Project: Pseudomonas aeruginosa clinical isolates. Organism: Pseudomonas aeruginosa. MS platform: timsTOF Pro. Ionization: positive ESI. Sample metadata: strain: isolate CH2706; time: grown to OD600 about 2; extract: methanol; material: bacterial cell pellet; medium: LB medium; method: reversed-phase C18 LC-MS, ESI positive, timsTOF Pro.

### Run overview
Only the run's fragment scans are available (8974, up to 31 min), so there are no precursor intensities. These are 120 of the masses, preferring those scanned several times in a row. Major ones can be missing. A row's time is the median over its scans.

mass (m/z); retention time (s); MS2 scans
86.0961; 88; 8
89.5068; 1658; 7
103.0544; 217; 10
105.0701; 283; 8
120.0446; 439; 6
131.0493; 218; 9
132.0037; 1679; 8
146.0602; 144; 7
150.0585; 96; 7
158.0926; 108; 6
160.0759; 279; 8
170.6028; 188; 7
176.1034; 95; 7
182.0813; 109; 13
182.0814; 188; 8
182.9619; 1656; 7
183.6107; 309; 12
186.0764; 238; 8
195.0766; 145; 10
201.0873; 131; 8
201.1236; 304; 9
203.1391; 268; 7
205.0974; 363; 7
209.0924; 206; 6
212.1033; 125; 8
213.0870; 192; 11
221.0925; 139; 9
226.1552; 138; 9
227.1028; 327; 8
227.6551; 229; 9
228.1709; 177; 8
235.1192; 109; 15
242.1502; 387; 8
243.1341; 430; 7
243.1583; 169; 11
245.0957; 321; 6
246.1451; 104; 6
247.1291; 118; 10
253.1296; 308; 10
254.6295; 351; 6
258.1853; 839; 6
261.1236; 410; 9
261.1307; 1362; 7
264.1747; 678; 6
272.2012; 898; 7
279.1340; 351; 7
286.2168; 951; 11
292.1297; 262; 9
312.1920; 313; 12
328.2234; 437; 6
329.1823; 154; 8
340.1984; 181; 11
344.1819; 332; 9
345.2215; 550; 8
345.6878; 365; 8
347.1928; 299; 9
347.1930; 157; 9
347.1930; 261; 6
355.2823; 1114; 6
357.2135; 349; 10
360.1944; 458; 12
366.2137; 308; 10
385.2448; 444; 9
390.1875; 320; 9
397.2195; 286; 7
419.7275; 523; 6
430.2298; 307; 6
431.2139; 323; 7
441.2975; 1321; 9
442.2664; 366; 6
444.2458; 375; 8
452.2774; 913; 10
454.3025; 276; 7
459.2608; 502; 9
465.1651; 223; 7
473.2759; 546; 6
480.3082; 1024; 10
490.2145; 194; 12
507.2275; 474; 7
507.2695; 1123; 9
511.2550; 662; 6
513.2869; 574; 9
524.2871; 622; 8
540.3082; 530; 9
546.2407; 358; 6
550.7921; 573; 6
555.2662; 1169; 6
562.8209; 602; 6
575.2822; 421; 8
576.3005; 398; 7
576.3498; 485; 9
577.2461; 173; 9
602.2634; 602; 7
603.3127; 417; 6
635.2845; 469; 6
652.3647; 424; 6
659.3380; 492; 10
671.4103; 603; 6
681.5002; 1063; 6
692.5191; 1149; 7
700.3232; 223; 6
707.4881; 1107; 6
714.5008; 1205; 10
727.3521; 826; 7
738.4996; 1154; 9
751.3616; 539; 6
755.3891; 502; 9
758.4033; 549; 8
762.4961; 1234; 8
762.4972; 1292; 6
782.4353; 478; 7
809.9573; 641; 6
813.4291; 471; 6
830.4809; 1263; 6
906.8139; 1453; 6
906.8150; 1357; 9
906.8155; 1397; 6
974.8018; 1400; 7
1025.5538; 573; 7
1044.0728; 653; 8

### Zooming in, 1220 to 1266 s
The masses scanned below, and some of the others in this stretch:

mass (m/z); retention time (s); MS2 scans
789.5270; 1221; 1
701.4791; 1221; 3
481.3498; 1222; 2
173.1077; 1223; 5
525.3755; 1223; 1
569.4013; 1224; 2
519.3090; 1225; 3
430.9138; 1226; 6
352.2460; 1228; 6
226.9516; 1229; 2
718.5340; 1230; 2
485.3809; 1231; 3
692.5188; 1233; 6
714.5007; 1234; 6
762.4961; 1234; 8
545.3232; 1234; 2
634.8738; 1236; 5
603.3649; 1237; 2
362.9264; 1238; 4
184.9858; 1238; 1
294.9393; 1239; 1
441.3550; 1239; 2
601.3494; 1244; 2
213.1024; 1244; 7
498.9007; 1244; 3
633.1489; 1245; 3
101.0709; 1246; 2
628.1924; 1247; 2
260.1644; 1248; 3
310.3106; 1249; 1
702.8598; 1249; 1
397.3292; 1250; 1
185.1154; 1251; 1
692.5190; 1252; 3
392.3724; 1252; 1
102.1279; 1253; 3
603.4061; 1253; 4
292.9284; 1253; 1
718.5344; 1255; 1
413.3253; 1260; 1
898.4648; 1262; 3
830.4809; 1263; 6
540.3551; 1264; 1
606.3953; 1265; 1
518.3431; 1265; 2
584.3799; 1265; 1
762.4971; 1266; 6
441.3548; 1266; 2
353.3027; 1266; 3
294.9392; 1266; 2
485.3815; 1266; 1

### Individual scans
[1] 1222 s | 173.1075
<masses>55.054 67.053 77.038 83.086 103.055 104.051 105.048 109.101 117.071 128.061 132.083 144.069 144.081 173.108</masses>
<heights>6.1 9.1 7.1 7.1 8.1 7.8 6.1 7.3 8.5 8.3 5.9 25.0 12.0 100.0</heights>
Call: The ion is C11H13N2+. (p = 0.94).
Annotated peaks:
- 173.108 precursor
- 144.081 C10H10N+ loss of CH3N
- 144.069 C9H8N2+•
- 103.055 C8H7+ loss of C3H6N2
- 77.038 C6H5+ loss of C5H8N2
- 67.053 C5H7+
- 55.054 C4H7+

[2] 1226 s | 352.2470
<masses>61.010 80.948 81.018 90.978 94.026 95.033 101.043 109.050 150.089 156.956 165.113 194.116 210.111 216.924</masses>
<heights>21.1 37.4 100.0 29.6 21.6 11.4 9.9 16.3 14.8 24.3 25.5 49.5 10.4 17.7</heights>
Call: Ion formula probably C18H35NNaO4+. (p = 0.62).
Annotated peaks:
- 210.111 C9H17NNaO3+
- 194.116 C9H17NNaO2+
- 165.113 C7H17O4+
- 150.089 C7H13NNaO+
- 109.050 C3H9O4+
- 95.033 C2H7O4+
- 94.026 C3H5NNaO+
Structure candidates for C18H35NO4 [M+Na]+, most likely first:
- CCCCCCCCC1OOC(CCCCCCCC(N)=O)O1 (in silico) (0.14)
- none of these (0.86)

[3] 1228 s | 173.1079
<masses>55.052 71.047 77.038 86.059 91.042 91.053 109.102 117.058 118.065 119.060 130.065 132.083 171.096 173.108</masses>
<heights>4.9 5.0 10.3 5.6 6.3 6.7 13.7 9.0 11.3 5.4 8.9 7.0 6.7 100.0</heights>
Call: Ion formula probably C11H13N2+. A better scan would help confirm this. (p = 0.89).
Annotated peaks:
- 173.108 precursor
- 130.065 C9H8N+ loss of C2H5N
- 119.060 C7H7N2+ loss of C4H6
- 118.065 C8H8N+ loss of C3H5N
- 117.058 C8H7N+•
- 91.053 C7H7+ loss of C4H6N2
- 91.042 C6H5N+•
- 77.038 C6H5+ loss of C5H8N2

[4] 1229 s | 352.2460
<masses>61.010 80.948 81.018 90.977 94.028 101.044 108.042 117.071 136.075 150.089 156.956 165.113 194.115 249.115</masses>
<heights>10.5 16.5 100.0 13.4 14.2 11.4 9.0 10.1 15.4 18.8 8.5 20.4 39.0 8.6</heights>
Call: Ion C18H35NNaO4+, likely [M+Na]+ of C18H35NO4; structure open. A better scan would help confirm this. (p = 0.71).
Annotated peaks:
- 194.115 C9H17NNaO2+
- 165.113 C7H17O4+
- 150.089 C7H13NNaO+
- 108.042 C4H7NNaO+
Structure candidates for C18H35NO4 [M+Na]+, most likely first:
- CCCCCCCCC1OOC(CCCCCCCC(N)=O)O1 (in silico) (0.11)
- none of these (0.89)

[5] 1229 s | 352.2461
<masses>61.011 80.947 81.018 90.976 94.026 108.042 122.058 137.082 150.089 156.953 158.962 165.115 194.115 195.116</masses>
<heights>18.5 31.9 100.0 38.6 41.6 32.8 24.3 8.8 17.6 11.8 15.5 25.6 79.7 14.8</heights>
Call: Ion C18H35NNaO4+, likely [M+Na]+ of C18H35NO4; structure open. (p = 0.71).
Annotated peaks:
- 194.115 C9H17NNaO2+
- 165.115 C10H15NO+•
- 150.089 C7H13NNaO+
- 122.058 C5H9NNaO+
- 108.042 C4H7NNaO+
- 94.026 C3H5NNaO+
Structure candidates for C18H35NO4 [M+Na]+, most likely first:
- CCCCCCCCC1OOC(CCCCCCCC(N)=O)O1 (in silico) (0.19)
- none of these (0.81)

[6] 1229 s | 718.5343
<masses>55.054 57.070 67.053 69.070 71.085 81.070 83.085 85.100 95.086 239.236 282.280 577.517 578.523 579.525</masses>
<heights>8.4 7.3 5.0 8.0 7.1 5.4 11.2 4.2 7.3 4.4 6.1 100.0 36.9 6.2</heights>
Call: Mass differences fit C2H8NO4P to 577.517. Fragments with one fitting formula: 95.086 C7H11+, 83.085 C6H11+, 81.070 C6H9+, 71.085 C5H11+, 69.070 C5H9+, 57.070 C4H9+, 55.054 C4H7+.

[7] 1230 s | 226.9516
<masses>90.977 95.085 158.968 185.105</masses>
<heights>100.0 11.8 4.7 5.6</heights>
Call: Reads as salt cluster ion. (p = 0.65)

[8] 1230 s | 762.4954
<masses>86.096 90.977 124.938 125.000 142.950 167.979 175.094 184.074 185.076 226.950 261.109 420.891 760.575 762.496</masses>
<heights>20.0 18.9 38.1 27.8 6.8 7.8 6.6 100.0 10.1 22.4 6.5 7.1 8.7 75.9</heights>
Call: Unassigned.

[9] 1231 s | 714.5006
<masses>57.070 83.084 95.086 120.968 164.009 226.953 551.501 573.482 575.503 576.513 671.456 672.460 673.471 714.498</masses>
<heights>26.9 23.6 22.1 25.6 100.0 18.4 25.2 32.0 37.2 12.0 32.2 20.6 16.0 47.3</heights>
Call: Mass differences fit C2H8NO4P to 573.482. Fragments with one fitting formula: 95.086 C7H11+, 57.070 C4H9+.

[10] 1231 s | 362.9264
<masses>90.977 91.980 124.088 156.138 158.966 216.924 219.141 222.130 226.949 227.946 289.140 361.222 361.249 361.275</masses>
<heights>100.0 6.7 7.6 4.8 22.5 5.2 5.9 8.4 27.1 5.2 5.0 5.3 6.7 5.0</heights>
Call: Reads as salt cluster ion. (p = 0.80)

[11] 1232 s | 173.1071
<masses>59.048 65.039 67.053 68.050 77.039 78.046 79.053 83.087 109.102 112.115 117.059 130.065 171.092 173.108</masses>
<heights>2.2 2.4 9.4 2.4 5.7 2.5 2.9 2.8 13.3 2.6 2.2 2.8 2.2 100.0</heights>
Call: Ion formula probably C11H13N2+.

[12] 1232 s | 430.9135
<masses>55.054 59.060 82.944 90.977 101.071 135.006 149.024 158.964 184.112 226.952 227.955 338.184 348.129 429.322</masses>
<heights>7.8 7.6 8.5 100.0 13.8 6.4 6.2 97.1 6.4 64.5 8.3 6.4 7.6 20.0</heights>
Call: Reads as salt cluster ion. (p = 0.84)

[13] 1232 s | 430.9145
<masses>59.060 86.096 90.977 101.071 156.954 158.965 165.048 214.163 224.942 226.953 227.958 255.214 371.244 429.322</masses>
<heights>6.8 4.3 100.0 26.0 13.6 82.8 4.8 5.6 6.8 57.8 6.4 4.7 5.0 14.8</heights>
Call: Reads as salt cluster ion. (p = 0.84)

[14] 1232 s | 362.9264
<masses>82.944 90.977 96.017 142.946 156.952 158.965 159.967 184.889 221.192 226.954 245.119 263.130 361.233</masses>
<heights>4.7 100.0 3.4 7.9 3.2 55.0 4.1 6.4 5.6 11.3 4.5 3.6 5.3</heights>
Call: Reads as salt cluster ion. (p = 0.94)

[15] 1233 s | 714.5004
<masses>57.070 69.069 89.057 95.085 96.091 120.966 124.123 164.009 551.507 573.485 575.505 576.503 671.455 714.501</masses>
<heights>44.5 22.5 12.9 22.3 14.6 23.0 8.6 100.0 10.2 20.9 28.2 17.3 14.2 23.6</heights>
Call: Fragments with one fitting formula: 95.085 C7H11+, 57.070 C4H9+.

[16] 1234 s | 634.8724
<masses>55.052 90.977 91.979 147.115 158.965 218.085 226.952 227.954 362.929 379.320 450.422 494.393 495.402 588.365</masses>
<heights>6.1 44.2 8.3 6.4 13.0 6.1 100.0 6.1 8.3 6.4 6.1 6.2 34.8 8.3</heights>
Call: Reads as salt cluster ion. A better scan would help confirm this. (p = 0.77)

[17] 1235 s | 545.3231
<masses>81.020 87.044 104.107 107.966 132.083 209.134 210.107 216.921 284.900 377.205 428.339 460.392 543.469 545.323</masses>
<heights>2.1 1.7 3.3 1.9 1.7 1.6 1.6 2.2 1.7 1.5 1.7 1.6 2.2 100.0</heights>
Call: Fragments with one fitting formula: 104.107 C5H14NO+, 87.044 C4H7O2+. Possible markers: 104.107 (choline).

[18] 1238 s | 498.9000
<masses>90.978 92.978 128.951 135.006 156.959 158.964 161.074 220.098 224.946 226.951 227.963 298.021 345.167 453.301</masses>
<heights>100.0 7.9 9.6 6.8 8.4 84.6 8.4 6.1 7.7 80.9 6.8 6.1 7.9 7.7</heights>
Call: Reads as salt cluster ion. (p = 0.96)

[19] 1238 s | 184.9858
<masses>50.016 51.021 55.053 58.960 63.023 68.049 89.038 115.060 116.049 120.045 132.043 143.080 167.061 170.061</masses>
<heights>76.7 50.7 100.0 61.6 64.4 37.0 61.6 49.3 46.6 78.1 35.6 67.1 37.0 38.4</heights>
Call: Unassigned.

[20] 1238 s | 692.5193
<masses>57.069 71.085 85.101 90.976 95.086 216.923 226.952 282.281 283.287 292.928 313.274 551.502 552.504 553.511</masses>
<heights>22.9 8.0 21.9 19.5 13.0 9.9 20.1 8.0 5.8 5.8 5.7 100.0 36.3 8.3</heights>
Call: PE 32:0, C37H74NO8P, [M+H]+; phosphatidylethanolamine by its class-specific fragments. Only the total of carbons and double bonds is known.
Annotated peaks:
- 313.274 C19H37O3+
- 95.086 C7H11+
- 85.101 C6H13+
- 71.085 C5H11+
- 57.069 C4H9+

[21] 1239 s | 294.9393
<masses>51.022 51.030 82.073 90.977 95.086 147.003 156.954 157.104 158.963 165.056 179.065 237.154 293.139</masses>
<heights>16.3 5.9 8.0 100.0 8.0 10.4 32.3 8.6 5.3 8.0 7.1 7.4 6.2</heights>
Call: Reads as salt cluster ion. (p = 0.97)

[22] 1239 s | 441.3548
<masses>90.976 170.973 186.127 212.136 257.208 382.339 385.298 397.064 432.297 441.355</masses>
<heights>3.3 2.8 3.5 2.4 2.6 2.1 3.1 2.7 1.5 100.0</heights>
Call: Ion formula probably C24H50NaO5+. Another ion of the same compound would help confirm this.

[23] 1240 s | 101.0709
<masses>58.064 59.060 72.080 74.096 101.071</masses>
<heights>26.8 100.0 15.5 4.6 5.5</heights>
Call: Ion C4H9N2O+, likely [M+H]+ of C4H8N2O; structure open. (p = 0.86). Class: Carboxylic acids and derivatives. A better scan would help confirm this.
Annotated peaks:
- 101.071 precursor
- 59.060 C2H7N2+ loss of C2H2O
Structure candidates for C4H8N2O [M+H]+, most likely first:
- CC(=O)N(C)C=N (in silico) (0.18)
- none of these (0.82)

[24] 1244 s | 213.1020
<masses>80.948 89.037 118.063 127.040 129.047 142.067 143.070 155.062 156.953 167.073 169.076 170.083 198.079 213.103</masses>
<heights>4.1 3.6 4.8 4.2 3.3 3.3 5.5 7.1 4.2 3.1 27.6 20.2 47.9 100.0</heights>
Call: [M+H]+ of C13H12N2O; a weak lead is Harmine, COc1ccc2c(c1)[nH]c1c(C)nccc12 or something close to it. A better scan would help confirm this. (p = 0.55).
Annotated peaks:
- 213.103 precursor
- 198.079 C12H10N2O+•
- 170.083 C11H10N2+•
- 169.076 C11H9N2+ loss of C2H4O
Structure candidates for C13H12N2O [M+H]+, most likely first:
- Harmine, COc1ccc2c(c1)[nH]c1c(C)nccc12 (0.35)
- 6-Methoxyharman, COc1ccc2[nH]c3c(C)nccc3c2c1 (0.14)
- 7-methoxy-1-methyl-2H-pyrido[3,4-b]indole, COc1ccc2c3cc[nH]c(C)c-3nc2c1 (0.04)
- none of these (0.47)

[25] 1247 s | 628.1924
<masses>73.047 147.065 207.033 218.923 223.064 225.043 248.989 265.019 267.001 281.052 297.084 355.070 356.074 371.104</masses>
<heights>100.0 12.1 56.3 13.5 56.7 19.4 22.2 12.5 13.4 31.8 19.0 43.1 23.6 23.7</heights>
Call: Unknown.

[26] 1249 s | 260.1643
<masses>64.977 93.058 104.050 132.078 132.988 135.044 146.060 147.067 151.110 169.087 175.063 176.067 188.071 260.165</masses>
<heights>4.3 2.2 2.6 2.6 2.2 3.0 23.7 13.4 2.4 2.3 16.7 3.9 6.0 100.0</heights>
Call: [M+H]+ of C16H21NO2; best candidate, uncertain: 2-heptyl-3-hydroxy-4(1H)-Quinolone, CCCCCCCc1nc2ccccc2c(O)c1O. (p = 0.68). Class: Quinolines and derivatives.
Annotated peaks:
- 260.165 precursor
- 188.071 C11H10NO2+ loss of C5H12
- 175.063 C10H9NO2+•
- 147.067 C9H9NO+•
- 146.060 C9H8NO+
- 135.044 C8H7O2+
- 104.050 C7H6N+
Structure candidates for C16H21NO2 [M+H]+, most likely first:
- 2-heptyl-3-hydroxy-4(1H)-Quinolone, CCCCCCCc1nc2ccccc2c(O)c1O (0.68)
- none of these (0.32)

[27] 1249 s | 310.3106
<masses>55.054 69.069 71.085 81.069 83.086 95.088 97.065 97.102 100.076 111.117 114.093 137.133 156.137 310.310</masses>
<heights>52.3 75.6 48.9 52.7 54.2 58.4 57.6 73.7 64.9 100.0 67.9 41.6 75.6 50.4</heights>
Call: Ion C20H40NO+, likely [M+H]+ of C20H39NO; structure open. (p = 0.84).
Annotated peaks:
- 310.310 precursor
- 137.133 C10H17+
- 111.117 C8H15+
- 100.076 C5H10NO+
- 97.102 C7H13+
- 97.065 C6H9O+
- 83.086 C6H11+
- 81.069 C6H9+
- 71.085 C5H11+
- 69.069 C5H9+
- 55.054 C4H7+

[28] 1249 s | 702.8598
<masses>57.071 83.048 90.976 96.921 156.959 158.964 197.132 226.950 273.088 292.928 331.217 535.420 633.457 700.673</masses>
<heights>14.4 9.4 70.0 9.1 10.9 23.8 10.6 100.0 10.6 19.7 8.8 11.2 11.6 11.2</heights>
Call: Reads as salt cluster ion. A better scan would help confirm this. (p = 0.80)

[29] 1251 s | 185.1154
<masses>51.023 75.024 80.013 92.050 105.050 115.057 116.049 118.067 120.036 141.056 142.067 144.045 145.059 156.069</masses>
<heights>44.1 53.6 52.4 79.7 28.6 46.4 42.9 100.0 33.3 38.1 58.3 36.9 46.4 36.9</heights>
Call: Fragments with one fitting formula: 51.023 C4H3+.

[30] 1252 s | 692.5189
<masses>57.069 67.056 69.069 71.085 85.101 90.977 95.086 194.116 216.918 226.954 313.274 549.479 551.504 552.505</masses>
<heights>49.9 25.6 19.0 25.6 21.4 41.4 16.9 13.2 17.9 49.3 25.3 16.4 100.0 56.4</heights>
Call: Fragments with one fitting formula: 95.086 C7H11+, 71.085 C5H11+, 69.069 C5H9+.

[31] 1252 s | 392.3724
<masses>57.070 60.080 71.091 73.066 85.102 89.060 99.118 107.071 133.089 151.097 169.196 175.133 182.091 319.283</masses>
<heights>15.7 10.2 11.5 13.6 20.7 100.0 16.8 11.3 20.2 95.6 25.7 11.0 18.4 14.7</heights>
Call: Ion C22H50NO4+, likely [M+NH4]+ of C22H46O4; structure open. (p = 0.89). Class: Organooxygen compounds.
Annotated peaks:
- 175.133 C9H19O3+
- 169.196 C12H25+
- 151.097 C6H15O4+
- 107.071 C4H11O3+
- 99.118 C7H15+
- 85.102 C6H13+
- 57.070 C4H9+

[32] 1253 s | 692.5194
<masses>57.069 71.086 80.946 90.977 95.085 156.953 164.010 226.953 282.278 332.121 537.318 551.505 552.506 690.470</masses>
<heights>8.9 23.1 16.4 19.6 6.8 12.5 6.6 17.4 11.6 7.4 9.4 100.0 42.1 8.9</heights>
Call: Level 3: PE 32:0 | C37H74NO8P | [M+H]+.
Annotated peaks:
- 551.505 C35H67O4+
- 164.010 C4H7NO4P+
- 156.953 CH2O7P+
- 95.085 C7H11+
- 71.086 C5H11+

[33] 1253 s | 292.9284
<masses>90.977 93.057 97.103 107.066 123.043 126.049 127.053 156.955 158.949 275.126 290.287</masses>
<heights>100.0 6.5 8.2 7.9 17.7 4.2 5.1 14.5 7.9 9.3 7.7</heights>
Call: Reads as inorganic or metal-containing ion. A better scan would help confirm this. (p = 0.77)

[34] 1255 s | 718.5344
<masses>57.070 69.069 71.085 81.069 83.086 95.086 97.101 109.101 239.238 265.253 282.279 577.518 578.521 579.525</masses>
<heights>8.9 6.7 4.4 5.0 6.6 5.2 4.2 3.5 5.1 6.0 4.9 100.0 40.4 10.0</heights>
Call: Mass differences fit C2H8NO4P to 577.518. Fragments with one fitting formula: 95.086 C7H11+, 83.086 C6H11+, 69.069 C5H9+, 57.070 C4H9+.

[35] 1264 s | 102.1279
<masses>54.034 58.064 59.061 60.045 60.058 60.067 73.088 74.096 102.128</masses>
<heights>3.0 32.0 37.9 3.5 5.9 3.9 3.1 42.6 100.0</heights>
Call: [M+H]+ of C6H15N, probably Triethylamine, CCN(CC)CC.

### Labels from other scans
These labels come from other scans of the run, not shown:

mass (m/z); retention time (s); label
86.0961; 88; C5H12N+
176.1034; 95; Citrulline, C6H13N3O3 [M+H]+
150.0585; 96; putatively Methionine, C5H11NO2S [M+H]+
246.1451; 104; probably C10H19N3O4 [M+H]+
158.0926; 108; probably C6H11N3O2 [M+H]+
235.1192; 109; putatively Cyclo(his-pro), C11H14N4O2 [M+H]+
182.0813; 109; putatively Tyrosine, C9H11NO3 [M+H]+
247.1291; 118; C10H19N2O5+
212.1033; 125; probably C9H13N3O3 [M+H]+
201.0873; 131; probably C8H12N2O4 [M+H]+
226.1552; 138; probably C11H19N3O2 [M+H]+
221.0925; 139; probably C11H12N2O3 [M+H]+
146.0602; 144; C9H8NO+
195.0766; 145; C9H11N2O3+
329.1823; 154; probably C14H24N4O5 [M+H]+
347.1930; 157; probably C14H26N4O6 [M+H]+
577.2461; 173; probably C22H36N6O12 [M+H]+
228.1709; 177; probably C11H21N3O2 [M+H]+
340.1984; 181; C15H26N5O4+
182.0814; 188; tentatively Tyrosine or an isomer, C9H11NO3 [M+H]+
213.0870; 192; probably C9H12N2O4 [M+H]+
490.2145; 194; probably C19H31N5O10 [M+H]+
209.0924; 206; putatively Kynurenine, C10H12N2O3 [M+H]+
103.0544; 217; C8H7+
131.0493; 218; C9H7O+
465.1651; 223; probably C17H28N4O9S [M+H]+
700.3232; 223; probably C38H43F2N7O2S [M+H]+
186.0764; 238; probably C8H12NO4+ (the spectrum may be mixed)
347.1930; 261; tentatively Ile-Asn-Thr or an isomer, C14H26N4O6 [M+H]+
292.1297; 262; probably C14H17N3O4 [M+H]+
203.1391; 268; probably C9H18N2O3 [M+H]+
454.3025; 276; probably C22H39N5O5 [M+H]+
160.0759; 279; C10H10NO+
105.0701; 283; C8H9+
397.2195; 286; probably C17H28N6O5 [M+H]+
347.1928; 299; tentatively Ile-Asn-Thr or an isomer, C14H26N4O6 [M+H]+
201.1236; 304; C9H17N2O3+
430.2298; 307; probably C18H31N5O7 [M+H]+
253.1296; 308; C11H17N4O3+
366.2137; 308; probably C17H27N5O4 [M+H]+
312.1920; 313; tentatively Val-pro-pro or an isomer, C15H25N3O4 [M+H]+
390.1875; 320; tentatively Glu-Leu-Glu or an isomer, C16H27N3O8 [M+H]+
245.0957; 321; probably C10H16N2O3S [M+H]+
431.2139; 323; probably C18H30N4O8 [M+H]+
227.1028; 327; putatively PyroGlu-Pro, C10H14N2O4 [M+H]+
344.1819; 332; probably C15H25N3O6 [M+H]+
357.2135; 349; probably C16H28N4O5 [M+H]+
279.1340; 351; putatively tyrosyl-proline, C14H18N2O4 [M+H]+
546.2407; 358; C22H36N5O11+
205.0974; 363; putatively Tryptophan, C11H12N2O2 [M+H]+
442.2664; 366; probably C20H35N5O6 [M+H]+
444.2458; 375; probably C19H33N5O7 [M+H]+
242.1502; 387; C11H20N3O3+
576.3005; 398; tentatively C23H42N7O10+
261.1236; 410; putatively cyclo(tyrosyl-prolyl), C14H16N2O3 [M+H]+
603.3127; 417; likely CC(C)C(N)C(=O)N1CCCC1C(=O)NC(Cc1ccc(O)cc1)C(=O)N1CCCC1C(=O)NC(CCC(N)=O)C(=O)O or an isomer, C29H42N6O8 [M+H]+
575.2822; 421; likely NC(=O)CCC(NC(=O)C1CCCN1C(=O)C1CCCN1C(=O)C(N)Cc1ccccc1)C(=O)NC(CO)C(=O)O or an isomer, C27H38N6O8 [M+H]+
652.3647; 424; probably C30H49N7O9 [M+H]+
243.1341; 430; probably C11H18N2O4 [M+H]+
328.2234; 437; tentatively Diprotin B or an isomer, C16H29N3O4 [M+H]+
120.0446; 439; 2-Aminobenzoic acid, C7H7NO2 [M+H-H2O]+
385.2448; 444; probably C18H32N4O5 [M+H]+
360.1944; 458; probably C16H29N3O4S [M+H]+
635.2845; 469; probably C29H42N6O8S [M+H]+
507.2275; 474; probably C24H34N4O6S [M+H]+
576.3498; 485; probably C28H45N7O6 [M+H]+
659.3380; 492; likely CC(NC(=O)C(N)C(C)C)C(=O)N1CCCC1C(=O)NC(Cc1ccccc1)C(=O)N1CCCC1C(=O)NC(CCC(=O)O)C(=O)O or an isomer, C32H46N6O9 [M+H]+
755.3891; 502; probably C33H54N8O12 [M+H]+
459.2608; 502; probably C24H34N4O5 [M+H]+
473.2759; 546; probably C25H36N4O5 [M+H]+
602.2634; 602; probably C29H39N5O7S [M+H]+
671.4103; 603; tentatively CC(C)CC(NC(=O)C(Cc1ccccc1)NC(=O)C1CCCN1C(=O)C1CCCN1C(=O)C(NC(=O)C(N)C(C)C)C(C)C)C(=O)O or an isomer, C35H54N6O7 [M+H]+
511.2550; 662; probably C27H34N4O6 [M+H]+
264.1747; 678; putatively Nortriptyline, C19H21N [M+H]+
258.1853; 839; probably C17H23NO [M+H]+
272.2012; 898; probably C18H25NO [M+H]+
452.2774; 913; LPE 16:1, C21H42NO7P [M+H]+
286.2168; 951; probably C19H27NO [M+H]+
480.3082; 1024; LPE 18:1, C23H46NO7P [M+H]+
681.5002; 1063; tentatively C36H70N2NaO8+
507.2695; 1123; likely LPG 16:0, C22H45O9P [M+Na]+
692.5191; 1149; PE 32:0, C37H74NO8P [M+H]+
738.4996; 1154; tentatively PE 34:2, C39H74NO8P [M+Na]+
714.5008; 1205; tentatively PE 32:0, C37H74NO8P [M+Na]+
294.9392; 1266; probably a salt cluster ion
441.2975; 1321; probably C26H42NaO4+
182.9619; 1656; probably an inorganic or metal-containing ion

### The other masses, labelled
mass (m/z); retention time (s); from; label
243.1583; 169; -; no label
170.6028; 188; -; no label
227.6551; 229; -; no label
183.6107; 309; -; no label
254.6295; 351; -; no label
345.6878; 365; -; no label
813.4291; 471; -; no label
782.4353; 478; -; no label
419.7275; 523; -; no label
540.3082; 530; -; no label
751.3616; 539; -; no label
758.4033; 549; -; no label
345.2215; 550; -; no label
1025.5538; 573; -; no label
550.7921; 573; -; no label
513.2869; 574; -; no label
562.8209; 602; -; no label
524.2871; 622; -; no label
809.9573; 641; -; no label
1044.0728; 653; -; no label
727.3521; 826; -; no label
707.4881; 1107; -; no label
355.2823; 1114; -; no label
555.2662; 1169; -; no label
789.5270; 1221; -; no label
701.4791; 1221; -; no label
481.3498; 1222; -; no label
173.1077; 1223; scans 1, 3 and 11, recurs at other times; C11H13N2+ (perhaps background, or a peak's tail)
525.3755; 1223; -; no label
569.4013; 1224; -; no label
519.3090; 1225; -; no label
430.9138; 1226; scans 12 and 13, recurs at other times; probably a salt cluster ion (perhaps background, or a peak's tail)
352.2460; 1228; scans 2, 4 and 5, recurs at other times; probably C18H35NO4 [M+Na]+ (perhaps background, or a peak's tail)
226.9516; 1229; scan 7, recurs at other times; probably a salt cluster ion (perhaps background, or a peak's tail)
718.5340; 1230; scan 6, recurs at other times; no label (perhaps background, or a peak's tail)
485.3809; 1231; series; likely a PEG-type polymer or detergent, in a series with steps of C2H4O
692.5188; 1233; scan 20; PE 32:0, C37H74NO8P [M+H]+
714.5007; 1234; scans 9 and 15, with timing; probably [M+Na]+ of the molecule that gives 692.5188 (PE 32:0)
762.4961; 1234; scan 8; no label
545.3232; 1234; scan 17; no label
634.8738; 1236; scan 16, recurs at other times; probably a salt cluster ion (perhaps background, or a peak's tail)
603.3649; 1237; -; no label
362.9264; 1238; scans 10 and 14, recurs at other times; probably a salt cluster ion (perhaps background, or a peak's tail)
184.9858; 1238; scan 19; no label
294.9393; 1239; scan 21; probably a salt cluster ion
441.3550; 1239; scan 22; tentatively C24H50NaO5+, in a PEG-type series, so probably a contaminant
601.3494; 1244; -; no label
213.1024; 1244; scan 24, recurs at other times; tentatively Harmine or an isomer, C13H12N2O [M+H]+ (perhaps background, or a peak's tail)
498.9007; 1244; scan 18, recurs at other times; probably a salt cluster ion (perhaps background, or a peak's tail)
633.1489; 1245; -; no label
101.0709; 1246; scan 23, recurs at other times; probably C4H8N2O [M+H]+ (perhaps background, or a peak's tail)
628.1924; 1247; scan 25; no label
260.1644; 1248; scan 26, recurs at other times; tentatively 2-heptyl-3-hydroxy-4(1H)-Quinolone, C16H21NO2 [M+H]+ (perhaps background, or a peak's tail)
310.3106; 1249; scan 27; probably C20H39NO [M+H]+
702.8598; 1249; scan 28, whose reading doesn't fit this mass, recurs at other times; no label (perhaps background, or a peak's tail)
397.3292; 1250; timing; probably [M+Na]+ of the molecule that gives 392.3724 (C22H46O4)
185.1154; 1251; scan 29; no label
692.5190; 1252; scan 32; PE 32:0, C37H74NO8P [M+H]+
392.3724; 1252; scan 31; probably C22H46O4 [M+NH4]+
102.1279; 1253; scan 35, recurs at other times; likely Triethylamine, C6H15N [M+H]+, usually a lab contaminant (perhaps background, or a peak's tail)
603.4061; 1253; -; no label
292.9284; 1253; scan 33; probably an inorganic or metal-containing ion
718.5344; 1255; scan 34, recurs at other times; no label (perhaps background, or a peak's tail)
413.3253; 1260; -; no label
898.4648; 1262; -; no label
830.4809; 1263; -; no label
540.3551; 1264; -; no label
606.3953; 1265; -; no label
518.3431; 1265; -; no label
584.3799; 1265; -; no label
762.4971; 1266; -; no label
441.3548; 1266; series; likely a PEG-type polymer or detergent, in a series with steps of C2H4O
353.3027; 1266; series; likely a PEG-type polymer or detergent, in a series with steps of C2H4O
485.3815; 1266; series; likely a PEG-type polymer or detergent, in a series with steps of C2H4O
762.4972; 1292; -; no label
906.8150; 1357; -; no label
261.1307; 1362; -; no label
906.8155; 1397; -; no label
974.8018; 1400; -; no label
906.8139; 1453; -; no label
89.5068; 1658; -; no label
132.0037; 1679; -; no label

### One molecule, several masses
- At 1233 s, 2 masses probably come from one molecule, PE 32:0 (C37H74NO8P): 692.5188 [M+H]+ and 714.5007 [M+Na]+.
- At 1252 s, 2 masses probably come from one molecule, C22H46O4: 392.3724 [M+NH4]+ and 397.3292 [M+Na]+.